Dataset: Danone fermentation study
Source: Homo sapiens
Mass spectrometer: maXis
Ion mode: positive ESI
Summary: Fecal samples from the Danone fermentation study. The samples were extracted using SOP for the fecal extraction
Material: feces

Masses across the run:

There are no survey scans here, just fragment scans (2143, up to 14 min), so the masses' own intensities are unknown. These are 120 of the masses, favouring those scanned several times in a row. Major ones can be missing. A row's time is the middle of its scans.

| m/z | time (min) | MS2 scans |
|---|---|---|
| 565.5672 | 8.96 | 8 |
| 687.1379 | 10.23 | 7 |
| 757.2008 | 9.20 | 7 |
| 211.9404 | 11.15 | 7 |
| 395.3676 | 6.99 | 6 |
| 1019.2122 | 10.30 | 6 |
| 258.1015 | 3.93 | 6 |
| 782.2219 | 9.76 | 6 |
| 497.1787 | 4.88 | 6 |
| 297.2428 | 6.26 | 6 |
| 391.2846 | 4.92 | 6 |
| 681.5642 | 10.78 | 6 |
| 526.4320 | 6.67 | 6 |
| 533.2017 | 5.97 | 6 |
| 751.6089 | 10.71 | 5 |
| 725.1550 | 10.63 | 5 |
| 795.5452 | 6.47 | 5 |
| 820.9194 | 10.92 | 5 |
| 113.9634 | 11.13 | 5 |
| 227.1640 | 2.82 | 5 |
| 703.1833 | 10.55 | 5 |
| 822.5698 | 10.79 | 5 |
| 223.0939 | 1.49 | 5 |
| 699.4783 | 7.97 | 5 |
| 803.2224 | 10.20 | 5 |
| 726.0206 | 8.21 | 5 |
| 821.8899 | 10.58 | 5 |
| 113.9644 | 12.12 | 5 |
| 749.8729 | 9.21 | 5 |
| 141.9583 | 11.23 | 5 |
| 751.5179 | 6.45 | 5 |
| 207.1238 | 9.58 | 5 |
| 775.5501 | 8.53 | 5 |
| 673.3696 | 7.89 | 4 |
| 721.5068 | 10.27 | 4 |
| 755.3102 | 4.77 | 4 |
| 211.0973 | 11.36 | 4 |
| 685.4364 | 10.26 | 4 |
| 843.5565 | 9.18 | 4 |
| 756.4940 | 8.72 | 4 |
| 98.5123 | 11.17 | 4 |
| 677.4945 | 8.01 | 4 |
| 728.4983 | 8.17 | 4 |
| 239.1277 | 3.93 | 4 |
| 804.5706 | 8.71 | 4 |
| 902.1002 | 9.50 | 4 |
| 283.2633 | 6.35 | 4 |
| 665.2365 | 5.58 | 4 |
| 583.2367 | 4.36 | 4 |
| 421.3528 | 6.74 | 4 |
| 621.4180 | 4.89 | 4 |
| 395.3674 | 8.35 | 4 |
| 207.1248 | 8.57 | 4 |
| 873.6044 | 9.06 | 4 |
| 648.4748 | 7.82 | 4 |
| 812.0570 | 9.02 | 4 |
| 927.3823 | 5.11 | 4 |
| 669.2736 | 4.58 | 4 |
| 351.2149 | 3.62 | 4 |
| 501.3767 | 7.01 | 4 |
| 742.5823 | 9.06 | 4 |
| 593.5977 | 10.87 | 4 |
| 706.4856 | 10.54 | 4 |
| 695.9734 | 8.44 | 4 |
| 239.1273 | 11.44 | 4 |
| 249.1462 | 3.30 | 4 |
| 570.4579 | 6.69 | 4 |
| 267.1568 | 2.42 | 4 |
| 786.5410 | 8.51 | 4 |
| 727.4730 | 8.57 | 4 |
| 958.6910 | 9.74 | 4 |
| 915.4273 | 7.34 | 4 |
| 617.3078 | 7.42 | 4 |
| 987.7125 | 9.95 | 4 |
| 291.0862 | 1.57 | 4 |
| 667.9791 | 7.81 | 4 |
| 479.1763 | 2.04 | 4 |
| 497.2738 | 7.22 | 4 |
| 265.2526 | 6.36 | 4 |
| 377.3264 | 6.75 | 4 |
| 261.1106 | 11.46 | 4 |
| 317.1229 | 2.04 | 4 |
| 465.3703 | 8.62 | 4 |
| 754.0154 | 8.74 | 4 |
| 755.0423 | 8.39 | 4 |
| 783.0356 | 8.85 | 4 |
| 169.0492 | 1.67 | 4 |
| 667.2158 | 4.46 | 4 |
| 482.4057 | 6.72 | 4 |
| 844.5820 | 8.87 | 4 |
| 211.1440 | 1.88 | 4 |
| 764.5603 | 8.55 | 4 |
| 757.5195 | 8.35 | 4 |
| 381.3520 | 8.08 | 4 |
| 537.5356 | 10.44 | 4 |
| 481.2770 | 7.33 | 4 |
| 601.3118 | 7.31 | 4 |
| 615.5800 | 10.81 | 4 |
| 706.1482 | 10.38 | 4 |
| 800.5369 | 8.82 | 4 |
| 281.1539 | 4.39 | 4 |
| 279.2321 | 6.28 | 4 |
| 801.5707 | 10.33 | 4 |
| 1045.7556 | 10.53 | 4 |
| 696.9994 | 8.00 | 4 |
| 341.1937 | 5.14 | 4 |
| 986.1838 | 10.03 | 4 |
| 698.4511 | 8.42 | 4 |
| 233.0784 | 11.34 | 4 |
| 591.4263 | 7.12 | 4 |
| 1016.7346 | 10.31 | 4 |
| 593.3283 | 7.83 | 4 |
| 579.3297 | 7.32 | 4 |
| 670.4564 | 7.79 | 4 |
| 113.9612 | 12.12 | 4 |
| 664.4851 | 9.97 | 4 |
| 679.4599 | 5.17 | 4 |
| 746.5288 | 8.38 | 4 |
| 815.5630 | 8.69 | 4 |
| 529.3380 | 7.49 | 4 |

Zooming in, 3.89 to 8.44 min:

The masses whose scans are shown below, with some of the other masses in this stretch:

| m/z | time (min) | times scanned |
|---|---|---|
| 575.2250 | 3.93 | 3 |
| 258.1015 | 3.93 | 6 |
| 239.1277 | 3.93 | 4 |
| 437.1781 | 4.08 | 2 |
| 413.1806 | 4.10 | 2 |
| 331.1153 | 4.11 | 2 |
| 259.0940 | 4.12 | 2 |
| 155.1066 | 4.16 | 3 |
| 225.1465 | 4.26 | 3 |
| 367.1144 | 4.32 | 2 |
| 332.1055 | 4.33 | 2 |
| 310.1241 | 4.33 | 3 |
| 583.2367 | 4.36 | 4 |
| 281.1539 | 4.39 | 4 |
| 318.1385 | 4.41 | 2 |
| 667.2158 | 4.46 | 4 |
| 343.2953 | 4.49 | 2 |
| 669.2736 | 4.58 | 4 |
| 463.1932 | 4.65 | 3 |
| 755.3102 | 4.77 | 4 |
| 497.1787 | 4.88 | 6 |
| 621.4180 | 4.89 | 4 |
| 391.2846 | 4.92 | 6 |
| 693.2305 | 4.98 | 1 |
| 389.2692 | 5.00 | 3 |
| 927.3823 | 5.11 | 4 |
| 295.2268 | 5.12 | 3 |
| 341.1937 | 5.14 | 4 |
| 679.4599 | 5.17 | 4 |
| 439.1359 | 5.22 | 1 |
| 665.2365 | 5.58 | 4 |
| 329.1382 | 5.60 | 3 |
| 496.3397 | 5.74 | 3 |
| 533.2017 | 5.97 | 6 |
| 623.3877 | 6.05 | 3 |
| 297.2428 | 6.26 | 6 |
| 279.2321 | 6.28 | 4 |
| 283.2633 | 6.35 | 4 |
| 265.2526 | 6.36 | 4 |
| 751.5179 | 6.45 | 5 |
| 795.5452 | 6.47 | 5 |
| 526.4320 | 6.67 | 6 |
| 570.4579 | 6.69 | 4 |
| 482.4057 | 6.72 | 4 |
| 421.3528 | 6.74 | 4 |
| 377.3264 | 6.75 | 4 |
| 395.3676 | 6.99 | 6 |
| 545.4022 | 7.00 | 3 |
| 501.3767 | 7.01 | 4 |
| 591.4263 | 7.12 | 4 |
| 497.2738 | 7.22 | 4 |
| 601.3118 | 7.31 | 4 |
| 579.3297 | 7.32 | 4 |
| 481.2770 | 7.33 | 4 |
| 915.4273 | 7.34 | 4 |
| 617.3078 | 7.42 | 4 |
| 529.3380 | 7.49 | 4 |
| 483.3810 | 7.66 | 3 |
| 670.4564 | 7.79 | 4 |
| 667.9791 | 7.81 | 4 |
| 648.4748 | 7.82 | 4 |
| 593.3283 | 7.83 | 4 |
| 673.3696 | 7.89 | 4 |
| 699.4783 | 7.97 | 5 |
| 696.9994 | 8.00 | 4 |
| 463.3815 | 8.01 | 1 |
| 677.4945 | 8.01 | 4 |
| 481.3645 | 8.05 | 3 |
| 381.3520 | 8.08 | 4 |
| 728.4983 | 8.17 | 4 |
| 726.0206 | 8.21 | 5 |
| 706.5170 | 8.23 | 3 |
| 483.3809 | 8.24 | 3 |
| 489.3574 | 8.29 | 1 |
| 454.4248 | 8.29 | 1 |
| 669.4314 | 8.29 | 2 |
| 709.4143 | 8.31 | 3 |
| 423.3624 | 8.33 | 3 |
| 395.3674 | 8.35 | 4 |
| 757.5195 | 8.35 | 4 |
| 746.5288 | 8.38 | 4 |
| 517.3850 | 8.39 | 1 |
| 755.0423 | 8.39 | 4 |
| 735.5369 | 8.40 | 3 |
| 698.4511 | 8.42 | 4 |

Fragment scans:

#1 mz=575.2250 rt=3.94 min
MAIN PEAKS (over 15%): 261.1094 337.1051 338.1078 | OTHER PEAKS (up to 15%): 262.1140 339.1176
Tentative composition C31H36NaO9+.
Peak assignments: 261.1094 C13H18NaO4+

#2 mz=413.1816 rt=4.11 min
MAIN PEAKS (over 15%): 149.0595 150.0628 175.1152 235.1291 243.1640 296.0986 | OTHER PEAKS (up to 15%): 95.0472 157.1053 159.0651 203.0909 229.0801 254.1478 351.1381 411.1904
Tentative composition C21H25N4O5+.
Peak assignments: 235.1291 C9H19N2O5+ | 203.0909 C9H15O5+ | 159.0651 C7H11O4+ | 149.0595 C9H9O2+ | 95.0472 C4H5N3+•

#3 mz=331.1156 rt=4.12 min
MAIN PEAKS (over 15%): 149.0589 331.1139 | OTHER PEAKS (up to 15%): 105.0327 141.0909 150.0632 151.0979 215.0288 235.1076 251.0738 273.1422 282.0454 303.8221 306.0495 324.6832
Tentative composition C16H20NaO6+. This scan alone may not settle the call.
Peak assignments: 331.1139 precursor | 149.0589 C9H9O2+ | 105.0327 C7H5O+

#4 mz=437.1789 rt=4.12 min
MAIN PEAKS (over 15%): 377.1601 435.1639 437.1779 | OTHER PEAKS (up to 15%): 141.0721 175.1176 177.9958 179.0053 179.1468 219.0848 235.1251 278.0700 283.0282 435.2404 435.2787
Tentative composition C20H30NaO9+. This scan alone may not settle the call.

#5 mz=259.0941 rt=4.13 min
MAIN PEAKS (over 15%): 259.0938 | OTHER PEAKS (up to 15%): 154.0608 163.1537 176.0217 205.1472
Tentative composition C13H16NaO4+. This scan alone may not settle the call.

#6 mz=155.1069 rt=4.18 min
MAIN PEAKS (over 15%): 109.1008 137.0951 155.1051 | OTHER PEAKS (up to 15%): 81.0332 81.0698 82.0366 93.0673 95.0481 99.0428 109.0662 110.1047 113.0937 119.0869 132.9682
C9H15O2+; most likely C9H14O2 as [M+H]+. No structure assigned. This scan alone may not settle the call.
Ranked candidates for C9H14O2 [M+H]+: 0.34 4-methyl-2-propan-2-yl-2,3-dihydropyran-6-one, CC1=CC(=O)OC(C(C)C)C1 | 0.14 2-nonen-4-olide, CCCCCC1C=CC(=O)O1 | 0.03 2-butan-2-yl-2,3-dihydropyran-6-one, CCC(C)C1CC=CC(=O)O1 | 0.03 2-butyl-3-methyl-2H-furan-5-one, CCCCC1OC(=O)C=C1C | 0.03 2-(3-methylcyclohexen-1-yl)acetic acid, CC1C=C(CC(=O)O)CCC1 | 0.43 something else
Peak assignments: 155.1051 precursor | 137.0951 C9H13O+ (H2O lost) | 109.1008 C8H13+ (CH2O2 lost)

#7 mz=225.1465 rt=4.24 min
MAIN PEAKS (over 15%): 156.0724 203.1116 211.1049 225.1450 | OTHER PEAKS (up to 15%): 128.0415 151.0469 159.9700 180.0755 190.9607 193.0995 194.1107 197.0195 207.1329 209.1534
Unknown.

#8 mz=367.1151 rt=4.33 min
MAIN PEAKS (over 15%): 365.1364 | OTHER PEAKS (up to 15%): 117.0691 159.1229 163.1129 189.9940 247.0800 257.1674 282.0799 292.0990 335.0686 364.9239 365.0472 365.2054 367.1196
Tentative composition C19H20NaO6+. This scan alone may not settle the call. Much of the strong signal is not assigned to this ion.

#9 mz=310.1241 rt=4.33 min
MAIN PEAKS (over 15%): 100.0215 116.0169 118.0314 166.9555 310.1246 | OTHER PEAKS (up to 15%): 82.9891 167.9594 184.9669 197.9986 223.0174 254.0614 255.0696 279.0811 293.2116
C12H25NO4PS+; most likely C12H24NO4PS as [M+H]+. No structure assigned.
Peak assignments: 310.1246 precursor | 279.0811 C11H20O4PS+ (CH5N lost) | 254.0614 C8H17NO4PS+ (C4H8 lost) | 197.9986 C4H9NO4PS+ | 166.9555 C3H4O4PS+ | 118.0314 C4H8NOS+ | 116.0169 C4H6NOS+ | 100.0215 C4H6NS+

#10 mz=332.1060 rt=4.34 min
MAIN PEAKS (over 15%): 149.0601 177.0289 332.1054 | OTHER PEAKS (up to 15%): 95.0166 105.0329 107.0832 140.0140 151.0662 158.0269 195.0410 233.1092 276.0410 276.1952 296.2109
Elutes with scan 9, and the two masses fit one molecule, C12H24NO4PS, as [M+H]+ there and [M+Na]+ here. From this scan alone: C18H19ClNO3+; most likely C18H18ClNO3 as [M+H]+. No structure assigned. This scan alone may not settle the call.
Peak assignments: 332.1054 precursor | 149.0601 C9H9O2+ | 105.0329 C7H5O+

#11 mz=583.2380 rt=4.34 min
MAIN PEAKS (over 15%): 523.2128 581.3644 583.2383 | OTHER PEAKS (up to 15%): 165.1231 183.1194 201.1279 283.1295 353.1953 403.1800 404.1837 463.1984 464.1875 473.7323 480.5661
Composition C26H40NaO13+; not identified further. This scan alone may not settle the call.

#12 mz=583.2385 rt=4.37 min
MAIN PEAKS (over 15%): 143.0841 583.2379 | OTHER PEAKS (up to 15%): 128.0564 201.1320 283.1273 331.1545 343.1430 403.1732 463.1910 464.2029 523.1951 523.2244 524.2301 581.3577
Composition C26H40NaO13+; not identified further. This scan alone may not settle the call.

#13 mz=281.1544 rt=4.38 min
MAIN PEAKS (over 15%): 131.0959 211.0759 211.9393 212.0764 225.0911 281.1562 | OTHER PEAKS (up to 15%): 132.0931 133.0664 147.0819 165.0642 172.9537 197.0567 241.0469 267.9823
Neutral losses: C4H8 to 225.0911.

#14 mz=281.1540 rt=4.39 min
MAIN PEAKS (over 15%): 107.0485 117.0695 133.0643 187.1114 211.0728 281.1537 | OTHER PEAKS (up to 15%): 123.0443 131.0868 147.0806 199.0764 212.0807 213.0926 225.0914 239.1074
C19H21O2+; most likely C19H20O2 as [M+H]+. No structure assigned.
Peak assignments: 281.1537 precursor | 239.1074 C16H15O2+ (C3H6 lost) | 225.0914 C15H13O2+ (C4H8 lost) | 199.0764 C13H11O2+ (C6H10 lost) | 187.1114 C13H15O+ (C6H6O lost) | 147.0806 C10H11O+ | 133.0643 C9H9O+ | 123.0443 C7H7O2+ | 117.0695 C9H9+ | 107.0485 C7H7O+

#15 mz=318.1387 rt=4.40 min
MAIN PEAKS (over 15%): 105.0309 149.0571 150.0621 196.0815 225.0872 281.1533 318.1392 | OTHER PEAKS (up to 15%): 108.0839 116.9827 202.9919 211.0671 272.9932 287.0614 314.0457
Unknown.

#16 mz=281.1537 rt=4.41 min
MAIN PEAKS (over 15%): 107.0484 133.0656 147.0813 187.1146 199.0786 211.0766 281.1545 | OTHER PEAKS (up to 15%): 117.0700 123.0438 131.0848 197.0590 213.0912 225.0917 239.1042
C19H21O2+; most likely C19H20O2 as [M+H]+. No structure assigned.
Ranked candidates for C19H20O2 [M+H]+: 0.46 Oc1ccc2cc1Oc1ccc(cc1)CCCC=CCC2 | 0.54 something else
Peak assignments: 281.1545 precursor | 225.0917 C15H13O2+ (C4H8 lost) | 213.0912 C14H13O2+ (C5H8 lost) | 197.0590 C13H9O2+ (C6H12 lost) | 147.0813 C10H11O+ | 133.0656 C9H9O+ | 131.0848 C10H11+ | 123.0438 C7H7O2+ | 117.0700 C9H9+ | 107.0484 C7H7O+

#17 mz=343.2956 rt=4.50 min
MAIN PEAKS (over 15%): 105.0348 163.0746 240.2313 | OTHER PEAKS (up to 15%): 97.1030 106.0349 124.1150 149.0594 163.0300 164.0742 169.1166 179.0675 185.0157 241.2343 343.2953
Tentative composition C19H39N2O3+. This scan alone may not settle the call.
Peak assignments: 343.2953 precursor | 240.2313 C15H30NO+ | 163.0746 C10H11O2+ | 149.0594 C9H9O2+

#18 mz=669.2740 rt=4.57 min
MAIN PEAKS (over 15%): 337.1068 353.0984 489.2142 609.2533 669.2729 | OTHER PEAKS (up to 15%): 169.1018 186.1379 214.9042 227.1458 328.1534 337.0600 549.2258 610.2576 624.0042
Tentative composition C30H46NaO15+. This scan alone may not settle the call.
Peak assignments: 669.2729 precursor | 337.1068 C20H17O5+ | 337.0600 C8H17O14+ | 328.1534 C16H24O7+• | 169.1018 C13H13+

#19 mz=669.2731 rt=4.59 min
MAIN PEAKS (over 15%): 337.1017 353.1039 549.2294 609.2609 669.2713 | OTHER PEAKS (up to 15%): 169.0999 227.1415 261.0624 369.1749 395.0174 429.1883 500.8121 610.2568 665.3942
Tentative composition C30H46NaO15+. This scan alone may not settle the call.

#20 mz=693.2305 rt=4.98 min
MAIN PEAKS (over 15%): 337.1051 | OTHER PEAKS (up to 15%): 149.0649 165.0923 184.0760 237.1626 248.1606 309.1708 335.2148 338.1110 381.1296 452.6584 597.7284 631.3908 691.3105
No confident match or formula.

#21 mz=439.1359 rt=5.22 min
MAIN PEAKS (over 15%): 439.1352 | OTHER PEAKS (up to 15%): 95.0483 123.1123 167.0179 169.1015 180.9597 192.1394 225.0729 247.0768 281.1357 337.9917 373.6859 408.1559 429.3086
Tentative composition C22H24NaO8+.

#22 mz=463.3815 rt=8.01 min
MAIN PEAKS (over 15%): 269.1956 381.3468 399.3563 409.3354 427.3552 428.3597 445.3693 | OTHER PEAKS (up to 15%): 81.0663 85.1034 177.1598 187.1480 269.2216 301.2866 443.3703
Neutral losses: H2O to 445.3693.

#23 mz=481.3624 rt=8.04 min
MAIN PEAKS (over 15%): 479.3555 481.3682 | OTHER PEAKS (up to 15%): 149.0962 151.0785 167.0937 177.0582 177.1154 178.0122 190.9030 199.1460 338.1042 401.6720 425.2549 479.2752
By mass alone: 149.0962 C10H13O+.

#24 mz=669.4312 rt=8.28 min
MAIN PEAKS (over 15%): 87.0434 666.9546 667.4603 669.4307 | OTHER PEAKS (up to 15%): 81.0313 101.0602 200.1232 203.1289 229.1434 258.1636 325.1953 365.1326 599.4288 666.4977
By mass alone: 101.0602 C5H9O2+, 87.0434 C4H7O2+.

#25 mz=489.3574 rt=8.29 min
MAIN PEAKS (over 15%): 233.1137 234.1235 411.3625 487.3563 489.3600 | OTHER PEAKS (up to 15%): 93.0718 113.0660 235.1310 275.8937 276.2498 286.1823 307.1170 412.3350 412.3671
Tentative composition C30H49O5+.

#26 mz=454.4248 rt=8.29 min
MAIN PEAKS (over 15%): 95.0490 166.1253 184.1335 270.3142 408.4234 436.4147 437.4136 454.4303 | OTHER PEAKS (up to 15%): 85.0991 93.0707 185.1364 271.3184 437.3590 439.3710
Neutral losses: H2O to 436.4147. Formula candidates: C28H56NO3+, score 0.96. Top candidate: [M+H]+ of C28H55NO3. Under C28H56NO3+: assigned ions: 436.4147 C28H54NO2+, 270.3142 C18H40N+, 184.1335 C10H18NO2+, 95.0490 C6H7O+, 93.0707 C7H9+.

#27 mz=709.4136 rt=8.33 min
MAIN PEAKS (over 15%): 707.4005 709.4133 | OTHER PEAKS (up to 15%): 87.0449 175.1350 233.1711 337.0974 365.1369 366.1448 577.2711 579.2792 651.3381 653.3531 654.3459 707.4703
Neutral losses: C4H8 to 653.3531. By mass alone: 87.0449 C4H7O2+.

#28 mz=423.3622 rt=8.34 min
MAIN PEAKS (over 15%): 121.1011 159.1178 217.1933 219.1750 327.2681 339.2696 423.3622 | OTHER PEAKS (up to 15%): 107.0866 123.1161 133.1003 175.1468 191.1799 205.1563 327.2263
C30H47O+; most likely C30H46O as [M+H]+. No structure assigned.
Peak assignments: 423.3622 precursor | 339.2696 C24H35O+ (C6H12 lost) | 327.2681 C23H35O+ (C7H12 lost) | 219.1750 C15H23O+ | 191.1799 C14H23+ | 159.1178 C12H15+ | 133.1003 C10H13+ | 123.1161 C9H15+ | 121.1011 C9H13+

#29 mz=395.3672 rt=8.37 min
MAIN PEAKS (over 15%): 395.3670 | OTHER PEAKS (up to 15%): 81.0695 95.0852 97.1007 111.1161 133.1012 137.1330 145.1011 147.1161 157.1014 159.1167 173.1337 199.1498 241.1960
Tentative composition C29H47+. Likely class: Steroids and steroid derivatives.
Ranked candidates: 0.19 Ikshusterol, CCC(CCC(C)C1CCC2C3C(O)C=C4CC(O)CCC4(C)C3CCC12C)C(C)C as [M+H-2H2O]+ | 0.04 Stigmast-4-ene-3,6-diol, CCC(CCC(C)C1CCC2C3CC(O)C4=CC(O)CCC4(C)C3CCC12C)C(C)C as [M+H-2H2O]+ | 0.04 CCC(CCC(C)C1CCC2C3C=CC4=CC=CCC4(C)C3CCC12C)C(C)C as [M+H]+ | 0.73 something else
Peak assignments: 395.3670 precursor | 241.1960 C18H25+ | 159.1167 C12H15+ | 157.1014 C12H13+ | 147.1161 C11H15+ | 145.1011 C11H13+ | 137.1330 C10H17+ | 133.1012 C10H13+ | 111.1161 C8H15+ | 97.1007 C7H13+ | 95.0852 C7H11+ | 81.0695 C6H9+

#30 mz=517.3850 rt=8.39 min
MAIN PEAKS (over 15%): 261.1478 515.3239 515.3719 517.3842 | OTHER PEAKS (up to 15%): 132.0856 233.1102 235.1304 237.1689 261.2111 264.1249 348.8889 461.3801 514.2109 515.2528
Composition C30H54NaO5+; not identified further. This scan alone may not settle the call.

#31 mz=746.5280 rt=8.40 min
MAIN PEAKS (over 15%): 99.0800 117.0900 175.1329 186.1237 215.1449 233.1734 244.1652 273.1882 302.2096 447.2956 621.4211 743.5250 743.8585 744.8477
No annotation.

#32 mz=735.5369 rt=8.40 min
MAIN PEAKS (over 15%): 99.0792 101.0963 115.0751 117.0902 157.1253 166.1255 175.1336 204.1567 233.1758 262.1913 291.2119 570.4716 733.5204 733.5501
By mass alone: 101.0963 C6H13O+.

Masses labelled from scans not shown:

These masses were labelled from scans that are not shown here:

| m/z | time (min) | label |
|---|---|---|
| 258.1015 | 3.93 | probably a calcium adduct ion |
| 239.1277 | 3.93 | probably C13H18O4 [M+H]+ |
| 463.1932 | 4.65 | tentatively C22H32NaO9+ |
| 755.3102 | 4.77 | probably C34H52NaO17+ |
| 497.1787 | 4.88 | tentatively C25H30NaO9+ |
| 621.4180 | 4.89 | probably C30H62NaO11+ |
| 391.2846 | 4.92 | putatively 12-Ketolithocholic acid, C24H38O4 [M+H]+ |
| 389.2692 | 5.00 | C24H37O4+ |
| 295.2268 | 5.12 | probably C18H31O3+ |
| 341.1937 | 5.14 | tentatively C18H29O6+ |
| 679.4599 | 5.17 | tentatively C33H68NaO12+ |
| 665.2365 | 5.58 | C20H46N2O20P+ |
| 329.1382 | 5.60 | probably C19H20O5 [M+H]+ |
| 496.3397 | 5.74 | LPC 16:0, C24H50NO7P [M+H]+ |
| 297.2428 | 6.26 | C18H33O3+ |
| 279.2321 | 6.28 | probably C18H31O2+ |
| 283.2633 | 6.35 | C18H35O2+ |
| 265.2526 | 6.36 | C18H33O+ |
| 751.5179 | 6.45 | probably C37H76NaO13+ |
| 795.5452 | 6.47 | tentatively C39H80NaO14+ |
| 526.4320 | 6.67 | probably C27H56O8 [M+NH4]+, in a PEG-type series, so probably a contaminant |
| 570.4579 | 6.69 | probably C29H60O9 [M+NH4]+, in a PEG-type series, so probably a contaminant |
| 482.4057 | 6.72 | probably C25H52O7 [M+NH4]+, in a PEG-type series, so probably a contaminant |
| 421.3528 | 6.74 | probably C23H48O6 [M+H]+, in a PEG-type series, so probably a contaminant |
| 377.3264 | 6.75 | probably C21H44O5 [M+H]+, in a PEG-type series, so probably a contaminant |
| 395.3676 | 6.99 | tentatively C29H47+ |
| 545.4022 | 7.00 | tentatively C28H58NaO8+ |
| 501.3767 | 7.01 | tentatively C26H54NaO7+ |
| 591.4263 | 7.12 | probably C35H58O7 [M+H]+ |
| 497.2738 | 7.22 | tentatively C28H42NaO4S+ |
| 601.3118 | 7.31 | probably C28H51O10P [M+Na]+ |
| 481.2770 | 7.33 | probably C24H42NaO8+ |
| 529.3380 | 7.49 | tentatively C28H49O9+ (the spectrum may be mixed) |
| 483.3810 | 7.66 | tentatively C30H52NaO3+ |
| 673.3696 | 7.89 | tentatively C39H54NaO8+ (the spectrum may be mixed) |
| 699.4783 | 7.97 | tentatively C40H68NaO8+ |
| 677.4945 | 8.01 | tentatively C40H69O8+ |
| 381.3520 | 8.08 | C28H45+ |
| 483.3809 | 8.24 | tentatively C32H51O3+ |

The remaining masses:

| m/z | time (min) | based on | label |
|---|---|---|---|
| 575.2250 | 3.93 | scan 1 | tentatively C31H36NaO9+ |
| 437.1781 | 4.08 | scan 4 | tentatively C20H30NaO9+ |
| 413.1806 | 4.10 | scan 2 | tentatively C21H25N4O5+ |
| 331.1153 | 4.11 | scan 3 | tentatively C16H20NaO6+ |
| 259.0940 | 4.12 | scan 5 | tentatively C13H16NaO4+ |
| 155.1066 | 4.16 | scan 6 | probably C9H14O2 [M+H]+ |
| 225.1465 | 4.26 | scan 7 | unknown |
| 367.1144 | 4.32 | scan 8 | tentatively C19H20NaO6+ (the spectrum may be mixed) |
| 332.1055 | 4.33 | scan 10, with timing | probably C18H18ClNO3 [M+H]+, though it may just be [M+Na]+ of the molecule that gives 310.1241 (C12H24NO4PS) |
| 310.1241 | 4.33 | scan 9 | probably C12H24NO4PS [M+H]+ |
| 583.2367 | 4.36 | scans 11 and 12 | probably C26H40NaO13+ |
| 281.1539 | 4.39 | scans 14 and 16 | probably C19H20O2 [M+H]+ |
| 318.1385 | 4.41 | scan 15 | unknown |
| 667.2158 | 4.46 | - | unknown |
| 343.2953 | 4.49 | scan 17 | tentatively C19H39N2O3+ |
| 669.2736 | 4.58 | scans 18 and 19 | tentatively C30H46NaO15+ |
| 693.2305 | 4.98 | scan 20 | unknown |
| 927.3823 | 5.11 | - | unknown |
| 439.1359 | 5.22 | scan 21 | tentatively C22H24NaO8+ |
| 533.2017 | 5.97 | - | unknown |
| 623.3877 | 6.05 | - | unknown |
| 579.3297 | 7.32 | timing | probably [M+H]+ of the molecule that gives 601.3118 (C28H51O10P) |
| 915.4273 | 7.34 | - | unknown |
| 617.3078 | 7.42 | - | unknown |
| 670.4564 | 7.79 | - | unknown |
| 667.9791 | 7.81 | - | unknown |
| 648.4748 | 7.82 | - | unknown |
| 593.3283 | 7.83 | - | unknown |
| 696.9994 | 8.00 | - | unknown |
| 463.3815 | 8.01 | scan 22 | unknown |
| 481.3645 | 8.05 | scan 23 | unknown |
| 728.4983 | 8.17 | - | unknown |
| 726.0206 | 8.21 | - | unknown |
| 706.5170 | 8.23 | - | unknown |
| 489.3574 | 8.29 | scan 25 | tentatively C30H49O5+ |
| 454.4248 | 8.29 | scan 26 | unknown |
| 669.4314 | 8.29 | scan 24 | unknown |
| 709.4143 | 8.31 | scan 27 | unknown |
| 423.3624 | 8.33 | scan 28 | probably C30H46O [M+H]+ |
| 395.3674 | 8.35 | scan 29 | tentatively C29H47+ |
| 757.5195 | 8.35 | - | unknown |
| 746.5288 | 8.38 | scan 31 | unknown |
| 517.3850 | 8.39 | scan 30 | probably C30H54NaO5+ |
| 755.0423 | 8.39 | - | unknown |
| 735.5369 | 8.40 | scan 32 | unknown |
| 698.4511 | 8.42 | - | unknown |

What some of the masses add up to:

- At 7.31 min, 2 masses probably come from one molecule, C28H51O10P: 601.3118 [M+Na]+ and 579.3297 [M+H]+.